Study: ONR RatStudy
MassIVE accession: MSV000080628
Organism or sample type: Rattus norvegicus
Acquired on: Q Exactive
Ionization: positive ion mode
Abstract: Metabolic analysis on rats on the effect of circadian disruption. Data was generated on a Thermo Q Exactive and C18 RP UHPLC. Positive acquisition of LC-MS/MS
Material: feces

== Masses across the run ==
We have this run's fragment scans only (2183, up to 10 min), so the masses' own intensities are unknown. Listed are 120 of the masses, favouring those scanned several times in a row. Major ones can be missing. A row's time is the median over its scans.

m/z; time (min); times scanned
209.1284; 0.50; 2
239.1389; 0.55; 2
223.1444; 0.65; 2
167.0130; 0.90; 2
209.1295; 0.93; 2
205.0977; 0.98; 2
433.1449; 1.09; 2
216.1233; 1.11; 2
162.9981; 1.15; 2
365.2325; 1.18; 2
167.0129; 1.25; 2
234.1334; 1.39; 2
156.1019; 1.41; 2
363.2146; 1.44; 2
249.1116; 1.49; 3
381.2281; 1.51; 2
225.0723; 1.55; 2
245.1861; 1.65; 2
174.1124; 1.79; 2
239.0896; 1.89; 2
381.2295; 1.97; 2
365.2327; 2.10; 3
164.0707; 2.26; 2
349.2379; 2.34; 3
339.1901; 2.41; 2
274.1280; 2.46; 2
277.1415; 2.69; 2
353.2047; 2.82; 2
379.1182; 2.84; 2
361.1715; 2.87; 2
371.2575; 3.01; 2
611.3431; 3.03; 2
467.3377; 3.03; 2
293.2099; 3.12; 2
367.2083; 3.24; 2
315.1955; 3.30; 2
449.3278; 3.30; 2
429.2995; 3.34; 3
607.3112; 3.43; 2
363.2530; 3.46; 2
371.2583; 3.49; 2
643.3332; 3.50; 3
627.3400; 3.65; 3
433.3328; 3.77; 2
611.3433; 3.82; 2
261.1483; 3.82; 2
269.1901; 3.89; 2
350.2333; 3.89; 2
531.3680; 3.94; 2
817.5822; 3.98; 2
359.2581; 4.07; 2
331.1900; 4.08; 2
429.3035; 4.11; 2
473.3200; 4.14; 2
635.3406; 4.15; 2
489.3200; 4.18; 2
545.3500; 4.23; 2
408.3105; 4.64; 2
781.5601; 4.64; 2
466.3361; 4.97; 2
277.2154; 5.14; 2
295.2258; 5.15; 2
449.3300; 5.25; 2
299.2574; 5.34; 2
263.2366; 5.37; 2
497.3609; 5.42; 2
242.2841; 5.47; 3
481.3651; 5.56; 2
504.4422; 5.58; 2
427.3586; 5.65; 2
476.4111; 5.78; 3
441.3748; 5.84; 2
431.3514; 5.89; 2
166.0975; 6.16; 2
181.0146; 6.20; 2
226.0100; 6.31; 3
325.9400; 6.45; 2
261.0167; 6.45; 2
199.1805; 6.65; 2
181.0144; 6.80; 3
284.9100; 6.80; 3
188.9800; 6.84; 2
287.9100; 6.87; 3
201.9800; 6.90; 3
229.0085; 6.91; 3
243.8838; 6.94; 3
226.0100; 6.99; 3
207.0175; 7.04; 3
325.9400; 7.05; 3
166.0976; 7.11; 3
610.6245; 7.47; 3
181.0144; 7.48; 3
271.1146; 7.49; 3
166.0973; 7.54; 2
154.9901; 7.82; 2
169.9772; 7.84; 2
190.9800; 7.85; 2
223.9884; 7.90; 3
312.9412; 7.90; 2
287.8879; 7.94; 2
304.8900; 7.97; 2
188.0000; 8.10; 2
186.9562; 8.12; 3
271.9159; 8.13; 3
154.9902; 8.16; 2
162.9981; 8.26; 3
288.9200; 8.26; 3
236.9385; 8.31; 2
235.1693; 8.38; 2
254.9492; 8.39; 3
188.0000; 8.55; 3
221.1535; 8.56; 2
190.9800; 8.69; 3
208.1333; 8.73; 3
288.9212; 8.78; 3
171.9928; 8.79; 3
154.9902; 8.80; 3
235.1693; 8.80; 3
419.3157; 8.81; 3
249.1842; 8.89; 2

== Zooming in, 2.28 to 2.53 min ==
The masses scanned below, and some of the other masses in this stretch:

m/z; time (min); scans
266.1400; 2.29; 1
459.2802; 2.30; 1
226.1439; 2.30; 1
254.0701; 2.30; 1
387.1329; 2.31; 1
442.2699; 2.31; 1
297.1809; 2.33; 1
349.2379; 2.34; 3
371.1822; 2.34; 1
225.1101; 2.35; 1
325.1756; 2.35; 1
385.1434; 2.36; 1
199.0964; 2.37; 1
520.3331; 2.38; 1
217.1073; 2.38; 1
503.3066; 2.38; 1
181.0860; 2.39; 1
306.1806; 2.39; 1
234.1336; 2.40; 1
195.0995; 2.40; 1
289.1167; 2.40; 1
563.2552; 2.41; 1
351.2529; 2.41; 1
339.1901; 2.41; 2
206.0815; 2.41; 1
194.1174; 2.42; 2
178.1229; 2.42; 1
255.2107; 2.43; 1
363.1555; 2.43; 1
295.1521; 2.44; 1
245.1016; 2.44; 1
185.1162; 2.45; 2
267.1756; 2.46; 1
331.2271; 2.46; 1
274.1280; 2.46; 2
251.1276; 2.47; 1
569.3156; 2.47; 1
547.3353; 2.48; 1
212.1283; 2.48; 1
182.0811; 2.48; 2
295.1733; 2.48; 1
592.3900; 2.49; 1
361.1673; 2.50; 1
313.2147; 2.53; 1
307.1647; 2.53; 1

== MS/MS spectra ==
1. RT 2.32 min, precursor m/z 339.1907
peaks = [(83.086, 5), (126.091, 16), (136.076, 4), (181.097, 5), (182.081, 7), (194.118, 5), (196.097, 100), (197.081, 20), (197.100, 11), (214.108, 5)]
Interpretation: Best ion formula, uncertain: C17H27N2O5+. A better scan would help confirm this.
Peaks:
83.086 C6H11+
126.091 C7H12NO+
136.076 C8H10NO+
181.097 C9H13N2O2+ loss of C8H14O3
182.081 C9H12NO3+ loss of C8H15NO2
194.118 C11H16NO2+ loss of C6H11NO3
196.097 C10H14NO3+ loss of C7H13NO2
197.081 C10H13O4+ loss of C7H14N2O
214.108 C10H16NO4+ loss of C7H11NO

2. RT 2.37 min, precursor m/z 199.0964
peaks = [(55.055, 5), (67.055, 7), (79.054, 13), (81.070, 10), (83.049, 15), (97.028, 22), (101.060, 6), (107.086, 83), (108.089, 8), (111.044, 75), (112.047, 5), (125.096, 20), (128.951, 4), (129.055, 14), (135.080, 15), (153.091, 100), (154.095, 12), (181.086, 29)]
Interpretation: Composition C10H15O4+; not identified further.
Peaks:
55.055 C4H7+ loss of C6H8O4
67.055 C5H7+ loss of C5H8O4
79.054 C6H7+ loss of C4H8O4
81.070 C6H9+ loss of C4H6O4
83.049 C5H7O+ loss of C5H8O3
97.028 C5H5O2+ loss of C5H10O2
101.060 C5H9O2+ loss of C5H6O2
107.086 C8H11+ loss of C2H4O4
111.044 C6H7O2+ loss of C4H8O2
125.096 C8H13O+ loss of C2H2O3
129.055 C6H9O3+ loss of C4H6O
135.080 C9H11O+ loss of CH2O2 + H2O
153.091 C9H13O2+ loss of CH2O2
181.086 C10H13O3+ loss of H2O

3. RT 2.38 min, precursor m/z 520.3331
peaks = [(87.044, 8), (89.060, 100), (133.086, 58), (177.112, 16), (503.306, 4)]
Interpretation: undecaethylene glycol, C22H46O12, [M+NH4]+, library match (level 2). SMILES OCCOCCOCCOCCOCCOCCOCCOCCOCCOCCOCCO.
Peaks:
87.044 C4H7O2+
89.060 C4H9O2+ (piece *CCOCCO)
177.112 C8H17O4+ (piece *CCOCCOCCOCCO)
503.306 C22H47O12+ loss of NH3

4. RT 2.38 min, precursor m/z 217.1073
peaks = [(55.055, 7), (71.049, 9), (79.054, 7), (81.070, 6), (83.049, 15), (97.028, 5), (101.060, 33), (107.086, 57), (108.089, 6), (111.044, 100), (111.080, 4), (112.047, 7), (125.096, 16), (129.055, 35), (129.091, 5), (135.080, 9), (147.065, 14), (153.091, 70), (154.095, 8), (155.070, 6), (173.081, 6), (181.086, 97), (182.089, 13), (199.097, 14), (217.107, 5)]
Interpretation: C10H17O5+; most likely C10H16O5 as [M+H]+. No structure assigned.
Peaks:
55.055 C4H7+ loss of C6H10O5
71.049 C4H7O+ loss of C6H10O4
79.054 C6H7+ loss of C4H10O5
81.070 C6H9+ loss of C4H8O5
83.049 C5H7O+ loss of C5H10O4
97.028 C5H5O2+ loss of C5H12O3
101.060 C5H9O2+ loss of C5H8O3
107.086 C8H11+ loss of C2H6O5
111.044 C6H7O2+ loss of C4H10O3
111.080 C7H11O+ loss of C3H6O4
125.096 C8H13O+ loss of C2H4O4
129.055 C6H9O3+ loss of C4H8O2
129.091 C7H13O2+ loss of C3H4O3
135.080 C9H11O+
147.065 C6H11O4+ loss of C4H6O
153.091 C9H13O2+ loss of CH2O2 + H2O
155.070 C8H11O3+ loss of C2H6O2
173.081 C8H13O4+ loss of C2H4O
181.086 C10H13O3+ loss of 2 H2O
199.097 C10H15O4+ loss of H2O
217.107 precursor

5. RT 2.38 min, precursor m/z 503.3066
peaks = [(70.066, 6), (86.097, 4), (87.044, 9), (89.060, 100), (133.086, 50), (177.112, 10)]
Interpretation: Appears at about the same time as scan 3, and together they fit one molecule, C22H46O12, as [M+NH4]+ there and [M+H]+ here. Level 2: undecaethylene glycol | C22H46O12 | [M+H]+ | OCCOCCOCCOCCOCCOCCOCCOCCOCCOCCOCCO.
Peaks:
87.044 C4H7O2+
89.060 C4H9O2+ (piece *CCOCCO)
177.112 C8H17O4+ (piece *CCOCCOCCOCCO)

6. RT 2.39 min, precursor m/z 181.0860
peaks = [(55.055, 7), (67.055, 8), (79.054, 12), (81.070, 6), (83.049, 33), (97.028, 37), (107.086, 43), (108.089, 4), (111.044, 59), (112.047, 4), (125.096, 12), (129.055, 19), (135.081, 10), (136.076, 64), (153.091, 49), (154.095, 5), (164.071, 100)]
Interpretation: Best ion formula, uncertain: C10H13O3+.
Peaks:
55.055 C4H7+ loss of C6H6O3
67.055 C5H7+ loss of C5H6O3
79.054 C6H7+ loss of C4H6O3
81.070 C6H9+ loss of C4H4O3
83.049 C5H7O+ loss of C5H6O2
97.028 C5H5O2+ loss of C5H8O
107.086 C8H11+ loss of C2H2O3
111.044 C6H7O2+ loss of C4H6O
125.096 C8H13O+ loss of C2O2
129.055 C6H9O3+ loss of C4H4
135.081 C9H11O+ loss of CH2O2
153.091 C9H13O2+ loss of CO

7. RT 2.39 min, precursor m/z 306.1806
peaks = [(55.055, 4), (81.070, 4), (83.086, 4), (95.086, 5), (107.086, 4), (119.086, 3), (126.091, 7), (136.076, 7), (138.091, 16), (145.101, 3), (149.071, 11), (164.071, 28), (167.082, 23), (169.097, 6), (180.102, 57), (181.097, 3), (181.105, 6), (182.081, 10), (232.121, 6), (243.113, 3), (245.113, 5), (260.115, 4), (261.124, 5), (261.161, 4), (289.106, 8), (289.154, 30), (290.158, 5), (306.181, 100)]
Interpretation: Composition C16H24N3O3+; not identified further. A better scan would help confirm this.
Peaks:
55.055 C4H7+
81.070 C6H9+
83.086 C6H11+
95.086 C7H11+
107.086 C8H11+ loss of C8H13N3O3
119.086 C9H11+ loss of C7H13N3O3
126.091 C7H12NO+ loss of C9H12N2O2
136.076 C8H10NO+ loss of C8H14N2O2
138.091 C8H12NO+ loss of C8H12N2O2
145.101 C11H13+ loss of C5H11N3O3
149.071 C8H9N2O+ loss of C8H15NO2
164.071 C9H10NO2+ loss of C7H14N2O
167.082 C8H11N2O2+ loss of C8H13NO
169.097 C8H13N2O2+ loss of C8H11NO
180.102 C10H14NO2+ loss of C6H10N2O
181.097 C9H13N2O2+ loss of C7H11NO
182.081 C9H12NO3+ loss of C7H12N2
232.121 C13H16N2O2+•
243.113 C14H15N2O2+
261.124 C14H17N2O3+ loss of C2H7N
261.161 C15H21N2O2+ loss of CH3NO
289.154 C16H21N2O3+ loss of NH3
306.181 precursor

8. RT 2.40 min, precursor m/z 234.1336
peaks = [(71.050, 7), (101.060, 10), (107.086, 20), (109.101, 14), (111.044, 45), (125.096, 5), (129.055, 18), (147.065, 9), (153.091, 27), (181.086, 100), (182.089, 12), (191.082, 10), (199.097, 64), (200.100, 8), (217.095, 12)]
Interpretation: C10H20NO5+; most likely C10H16O5 as [M+NH4]+. No structure assigned.
Peaks:
71.050 C4H7O+ loss of C6H13NO4
101.060 C5H9O2+ loss of C5H11NO3
107.086 C8H11+
109.101 C8H13+ loss of C2H7NO5
111.044 C6H7O2+
125.096 C8H13O+ loss of C2H7NO4
129.055 C6H9O3+ loss of C4H11NO2
147.065 C6H11O4+ loss of C4H9NO
153.091 C9H13O2+
181.086 C10H13O3+ loss of 2 H2O + NH3
199.097 C10H15O4+ loss of H2O + NH3

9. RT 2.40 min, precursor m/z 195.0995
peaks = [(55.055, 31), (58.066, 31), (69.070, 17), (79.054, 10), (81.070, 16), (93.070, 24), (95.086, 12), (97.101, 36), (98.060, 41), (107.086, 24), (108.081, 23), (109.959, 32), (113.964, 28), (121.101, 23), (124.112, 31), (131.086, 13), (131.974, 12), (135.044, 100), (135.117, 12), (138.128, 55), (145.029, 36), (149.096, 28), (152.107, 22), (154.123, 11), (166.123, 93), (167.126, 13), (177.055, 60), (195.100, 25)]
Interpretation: Best ion formula, uncertain: C9H16NaO3+. The call may need more than this one scan. Much of the strong signal is not assigned to this ion.

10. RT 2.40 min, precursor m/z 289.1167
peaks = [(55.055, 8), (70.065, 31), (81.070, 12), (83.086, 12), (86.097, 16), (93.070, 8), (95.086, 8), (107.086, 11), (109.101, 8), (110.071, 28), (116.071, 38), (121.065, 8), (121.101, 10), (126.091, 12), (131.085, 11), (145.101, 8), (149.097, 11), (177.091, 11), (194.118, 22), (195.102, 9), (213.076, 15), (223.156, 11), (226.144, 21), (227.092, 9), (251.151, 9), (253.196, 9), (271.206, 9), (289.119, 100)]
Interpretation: Fragments with one fitting formula: 149.097 C10H13O+, 145.101 C11H13+, 131.085 C10H11+, 121.065 C8H9O+, 116.071 C5H10NO2+, 109.101 C8H13+, 107.086 C8H11+, 95.086 C7H11+, 93.070 C7H9+, 86.097 C5H12N+, 83.086 C6H11+, 81.070 C6H9+, 70.065 C4H8N+, 55.055 C4H7+. No formula scored well. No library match.

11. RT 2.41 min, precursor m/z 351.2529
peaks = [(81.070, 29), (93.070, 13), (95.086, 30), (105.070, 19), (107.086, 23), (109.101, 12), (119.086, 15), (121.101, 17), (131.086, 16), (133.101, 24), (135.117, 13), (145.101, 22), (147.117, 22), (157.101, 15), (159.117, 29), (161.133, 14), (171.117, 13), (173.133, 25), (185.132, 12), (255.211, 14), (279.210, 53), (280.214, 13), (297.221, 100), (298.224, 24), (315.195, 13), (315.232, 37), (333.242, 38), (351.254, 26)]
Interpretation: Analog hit: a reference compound | CC(CCC(=O)O)C1CCC2C3C(=O)C(O)C4CC(O)CCC4(C)C3CCC12C | [M+H]+ | delta -56.0262 | -C3H4O. Formula C21H34O4, [M+H]+. The scaffold is a hypothesis.
Peaks:
81.070 C6H9+
93.070 C7H9+
95.086 C7H11+
105.070 C8H9+
107.086 C8H11+
109.101 C8H13+
119.086 C9H11+
131.086 C10H11+
135.117 C10H15+
145.101 C11H13+
147.117 C11H15+
157.101 C12H13+
159.117 C12H15+ loss of C9H20O4
161.133 C12H17+ loss of C9H18O4
171.117 C13H15+
173.133 C13H17+ loss of C8H18O4
185.132 C14H17+
279.210 C21H27+
297.221 C21H29O+ loss of 3 H2O
315.232 C21H31O2+ loss of 2 H2O
333.242 C21H33O3+ loss of H2O
351.254 precursor

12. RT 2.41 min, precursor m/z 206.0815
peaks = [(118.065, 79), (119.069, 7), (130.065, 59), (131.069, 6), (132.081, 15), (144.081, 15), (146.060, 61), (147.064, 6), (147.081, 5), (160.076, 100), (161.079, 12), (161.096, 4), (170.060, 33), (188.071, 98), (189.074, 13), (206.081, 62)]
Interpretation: [M+H]+ of Indolelactic acid (C11H11NO3); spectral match. O=C(O)C(O)Cc1c[nH]c2ccccc12.
Peaks:
118.065 C8H8N+ (piece *c1c[nH]c2ccccc12)
130.065 C9H8N+ indolylmethyl (quinolinium)
132.081 C9H10N+ (piece *Cc1c[nH]c2ccccc12)
144.081 C10H10N+ loss of CH2O3
146.060 C9H8NO+ loss of C2H4O2
160.076 C10H10NO+ loss of CH2O2
170.060 C11H8NO+ loss of 2 H2O
188.071 C11H10NO2+ loss of H2O
206.081 precursor

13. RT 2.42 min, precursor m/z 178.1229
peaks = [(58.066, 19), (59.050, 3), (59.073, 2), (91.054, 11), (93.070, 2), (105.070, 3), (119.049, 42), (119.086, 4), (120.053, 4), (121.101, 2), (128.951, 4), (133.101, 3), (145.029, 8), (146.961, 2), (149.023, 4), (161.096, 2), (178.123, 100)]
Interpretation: Composition C11H16NO+; not identified further.
Ranked candidates for C11H16NO [M]+:
(2-formylphenyl)methyl-trimethylazanium, C[N+](C)(C)Cc1ccccc1C=O 0.16
trimethyl(phenacyl)azanium, C[N+](C)(C)CC(=O)c1ccccc1 0.09
(3-formylphenyl)methyl-trimethylazanium, C[N+](C)(C)Cc1cccc(C=O)c1 0.06
not listed 0.69
Peaks:
58.066 C3H8N+ loss of C8H8O
59.050 C3H7O+ loss of C8H9N
91.054 C7H7+ loss of C4H9NO
93.070 C7H9+ loss of C4H7NO
105.070 C8H9+ loss of C3H7NO
119.049 C8H7O+ loss of C3H9N
119.086 C9H11+ loss of C2H5NO
161.096 C11H13O+ loss of NH3
178.123 precursor

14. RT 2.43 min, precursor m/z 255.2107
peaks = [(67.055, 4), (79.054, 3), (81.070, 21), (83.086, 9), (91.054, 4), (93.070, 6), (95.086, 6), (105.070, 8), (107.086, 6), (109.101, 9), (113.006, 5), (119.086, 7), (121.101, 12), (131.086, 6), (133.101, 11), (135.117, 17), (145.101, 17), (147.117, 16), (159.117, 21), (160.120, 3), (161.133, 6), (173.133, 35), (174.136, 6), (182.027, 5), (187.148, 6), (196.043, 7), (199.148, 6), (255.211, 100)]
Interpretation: Composition C19H27+; not identified further.
Peaks:
67.055 C5H7+ loss of C14H20
79.054 C6H7+ loss of C13H20
81.070 C6H9+ loss of C13H18
83.086 C6H11+ loss of C13H16
91.054 C7H7+ loss of C12H20
93.070 C7H9+ loss of C12H18
95.086 C7H11+ loss of C12H16
105.070 C8H9+ loss of C11H18
107.086 C8H11+ loss of C11H16
109.101 C8H13+ loss of C11H14
119.086 C9H11+ loss of C10H16
131.086 C10H11+ loss of C9H16
135.117 C10H15+ loss of C9H12
145.101 C11H13+ loss of C8H14
147.117 C11H15+ loss of C8H12
159.117 C12H15+ loss of C7H12
161.133 C12H17+ loss of C7H10
173.133 C13H17+ loss of C6H10
187.148 C14H19+ loss of C5H8
199.148 C15H19+ loss of C4H8
255.211 precursor

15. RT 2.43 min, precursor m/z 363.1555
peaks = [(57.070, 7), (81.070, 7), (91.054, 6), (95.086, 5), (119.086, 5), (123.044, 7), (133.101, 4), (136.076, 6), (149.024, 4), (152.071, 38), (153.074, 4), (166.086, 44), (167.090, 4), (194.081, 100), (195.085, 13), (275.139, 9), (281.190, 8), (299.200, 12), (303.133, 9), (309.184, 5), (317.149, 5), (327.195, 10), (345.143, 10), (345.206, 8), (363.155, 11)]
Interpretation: C18H23N2O6+; most likely C18H22N2O6 as [M+H]+. No structure assigned.
Peaks:
57.070 C4H9+
81.070 C6H9+
91.054 C7H7+
95.086 C7H11+
119.086 C9H11+
123.044 C7H7O2+
136.076 C8H10NO+
149.024 C8H5O3+
152.071 C8H10NO2+
166.086 C9H12NO2+ loss of C9H11NO4
194.081 C10H12NO3+ loss of C8H11NO3
275.139 C15H19N2O3+ loss of C3H4O3
303.133 C16H19N2O4+ loss of C2H4O2
317.149 C17H21N2O4+ loss of CH2O2
345.143 C18H21N2O5+ loss of H2O
363.155 precursor

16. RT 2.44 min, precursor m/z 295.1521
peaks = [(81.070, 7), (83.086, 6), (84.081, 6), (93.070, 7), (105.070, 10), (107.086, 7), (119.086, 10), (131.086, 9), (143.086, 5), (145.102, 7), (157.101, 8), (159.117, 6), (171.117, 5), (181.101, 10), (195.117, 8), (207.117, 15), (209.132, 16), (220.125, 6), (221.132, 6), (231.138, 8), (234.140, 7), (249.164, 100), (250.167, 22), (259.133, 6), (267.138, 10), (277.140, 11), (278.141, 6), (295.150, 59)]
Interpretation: Fragments with one fitting formula: 171.117 C13H15+, 159.117 C12H15+, 157.101 C12H13+, 145.102 C11H13+, 143.086 C11H11+, 131.086 C10H11+, 119.086 C9H11+, 107.086 C8H11+, 105.070 C8H9+, 93.070 C7H9+, 84.081 C5H10N+, 83.086 C6H11+, 81.070 C6H9+. Formula candidates: C12H27N2O2S2+, score 0.17. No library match.

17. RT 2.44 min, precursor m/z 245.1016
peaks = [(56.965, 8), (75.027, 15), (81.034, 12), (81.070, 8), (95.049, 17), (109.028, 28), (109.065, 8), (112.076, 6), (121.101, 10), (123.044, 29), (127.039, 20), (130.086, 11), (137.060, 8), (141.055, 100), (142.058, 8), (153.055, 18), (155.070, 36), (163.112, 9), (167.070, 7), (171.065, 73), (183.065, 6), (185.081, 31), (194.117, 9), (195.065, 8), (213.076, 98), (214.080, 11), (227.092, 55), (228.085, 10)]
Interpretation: C11H17O6+; most likely C11H16O6 as [M+H]+. No structure assigned.
Peaks:
81.034 C5H5O+ loss of C6H12O5
81.070 C6H9+ loss of C5H8O6
95.049 C6H7O+ loss of C5H10O5
109.028 C6H5O2+ loss of C5H12O4
109.065 C7H9O+ loss of C4H8O5
123.044 C7H7O2+ loss of C4H10O4
127.039 C6H7O3+ loss of C5H10O3
137.060 C8H9O2+ loss of C3H8O4
141.055 C7H9O3+ loss of C4H8O3
153.055 C8H9O3+ loss of C3H8O3
155.070 C8H11O3+ loss of C3H6O3
167.070 C9H11O3+ loss of C2H6O3
171.065 C8H11O4+ loss of C3H6O2
183.065 C9H11O4+ loss of C2H6O2
185.081 C9H13O4+ loss of C2H4O2
195.065 C10H11O4+
213.076 C10H13O5+ loss of CH4O
227.092 C11H15O5+ loss of H2O

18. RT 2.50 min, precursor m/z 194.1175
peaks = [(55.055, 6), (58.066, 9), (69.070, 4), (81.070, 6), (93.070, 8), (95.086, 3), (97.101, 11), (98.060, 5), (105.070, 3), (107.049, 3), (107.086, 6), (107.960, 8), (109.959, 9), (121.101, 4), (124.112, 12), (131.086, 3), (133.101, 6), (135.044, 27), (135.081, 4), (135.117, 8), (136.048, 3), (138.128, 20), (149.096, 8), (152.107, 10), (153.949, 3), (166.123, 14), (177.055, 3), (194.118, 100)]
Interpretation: C11H16NO2+; most likely C11H15NO2 as [M+H]+. No structure assigned.
Peaks:
55.055 C4H7+ loss of C7H9NO2
58.066 C3H8N+ loss of C8H8O2
69.070 C5H9+ loss of C6H7NO2
81.070 C6H9+ loss of C5H7NO2
93.070 C7H9+ loss of C4H7NO2
95.086 C7H11+ loss of C4H5NO2
97.101 C7H13+ loss of C4H3NO2
98.060 C5H8NO+ loss of C6H8O
105.070 C8H9+ loss of C3H7NO2
107.049 C7H7O+ loss of C4H9NO
107.086 C8H11+ loss of C3H5NO2
124.112 C8H14N+ loss of C3H2O2
131.086 C10H11+ loss of CH5NO2
135.044 C8H7O2+ loss of C3H9N
135.081 C9H11O+ loss of C2H5NO
135.117 C10H15+ loss of CHNO2
138.128 C9H16N+ loss of C2O2
149.096 C10H13O+ loss of CH3NO
152.107 C9H14NO+ loss of C2H2O
166.123 C10H16NO+ loss of CO
194.118 precursor

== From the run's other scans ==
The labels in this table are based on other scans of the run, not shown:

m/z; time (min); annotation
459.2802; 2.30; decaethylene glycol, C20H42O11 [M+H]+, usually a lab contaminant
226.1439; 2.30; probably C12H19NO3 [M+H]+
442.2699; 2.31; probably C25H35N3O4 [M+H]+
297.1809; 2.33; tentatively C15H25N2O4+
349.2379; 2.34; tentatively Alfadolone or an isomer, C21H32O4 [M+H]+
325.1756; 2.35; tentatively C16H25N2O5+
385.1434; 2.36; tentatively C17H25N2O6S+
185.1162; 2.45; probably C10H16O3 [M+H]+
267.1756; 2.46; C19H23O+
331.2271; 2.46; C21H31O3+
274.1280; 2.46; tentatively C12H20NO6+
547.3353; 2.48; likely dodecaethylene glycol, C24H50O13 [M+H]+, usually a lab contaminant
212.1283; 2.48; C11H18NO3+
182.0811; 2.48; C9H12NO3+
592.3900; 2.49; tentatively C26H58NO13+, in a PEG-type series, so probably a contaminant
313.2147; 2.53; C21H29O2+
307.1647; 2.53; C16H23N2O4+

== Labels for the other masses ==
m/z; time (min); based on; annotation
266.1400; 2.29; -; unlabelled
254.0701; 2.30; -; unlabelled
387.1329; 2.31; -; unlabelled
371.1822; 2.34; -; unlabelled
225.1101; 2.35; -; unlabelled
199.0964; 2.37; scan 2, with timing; probably [M+H-H2O]+ of the molecule that gives 234.1336 (C10H16O5)
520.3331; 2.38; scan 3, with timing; probably [M+NH4]+ of the molecule that gives 503.3066 (putatively undecaethylene glycol), usually a lab contaminant
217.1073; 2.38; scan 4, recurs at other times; probably C10H16O5 [M+H]+ (perhaps background, or a peak's tail)
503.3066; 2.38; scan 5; putatively undecaethylene glycol, C22H46O12 [M+H]+, usually a lab contaminant
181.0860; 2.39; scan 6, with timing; probably [M+H-2H2O]+ of the molecule that gives 234.1336 (C10H16O5)
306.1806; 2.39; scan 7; probably C16H24N3O3+
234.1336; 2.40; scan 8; probably C10H16O5 [M+NH4]+
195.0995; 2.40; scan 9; tentatively C9H16NaO3+ (the spectrum may be mixed)
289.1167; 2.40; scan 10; unlabelled
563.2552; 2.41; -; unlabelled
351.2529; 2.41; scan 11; probably C21H34O4 [M+H]+
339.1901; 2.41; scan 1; tentatively C17H27N2O5+
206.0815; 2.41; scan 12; putatively Indolelactic acid, C11H11NO3 [M+H]+
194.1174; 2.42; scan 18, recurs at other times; probably C11H15NO2 [M+H]+ (perhaps background, or a peak's tail)
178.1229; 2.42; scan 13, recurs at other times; C11H16NO+ (perhaps background, or a peak's tail)
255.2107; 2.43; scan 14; C19H27+
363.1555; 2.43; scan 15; probably C18H22N2O6 [M+H]+
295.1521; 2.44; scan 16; unlabelled
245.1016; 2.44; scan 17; probably C11H16O6 [M+H]+
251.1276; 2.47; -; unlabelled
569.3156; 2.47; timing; probably [M+Na]+ of the molecule that gives 547.3353 (likely dodecaethylene glycol), usually a lab contaminant
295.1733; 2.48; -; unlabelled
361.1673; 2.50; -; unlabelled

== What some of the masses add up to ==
- At 2.38 min, 2 masses probably come from one molecule, putatively undecaethylene glycol (C22H46O12), usually a lab contaminant: 503.3066 [M+H]+ and 520.3331 [M+NH4]+.
- At 2.40 min, 3 masses probably come from one molecule, C10H16O5: 234.1336 [M+NH4]+, 199.0964 [M+H-H2O]+ and 181.0860 [M+H-2H2O]+.
- At 2.48 min, 2 masses probably come from one molecule, likely dodecaethylene glycol (C24H50O13), usually a lab contaminant: 547.3353 [M+H]+ and 569.3156 [M+Na]+.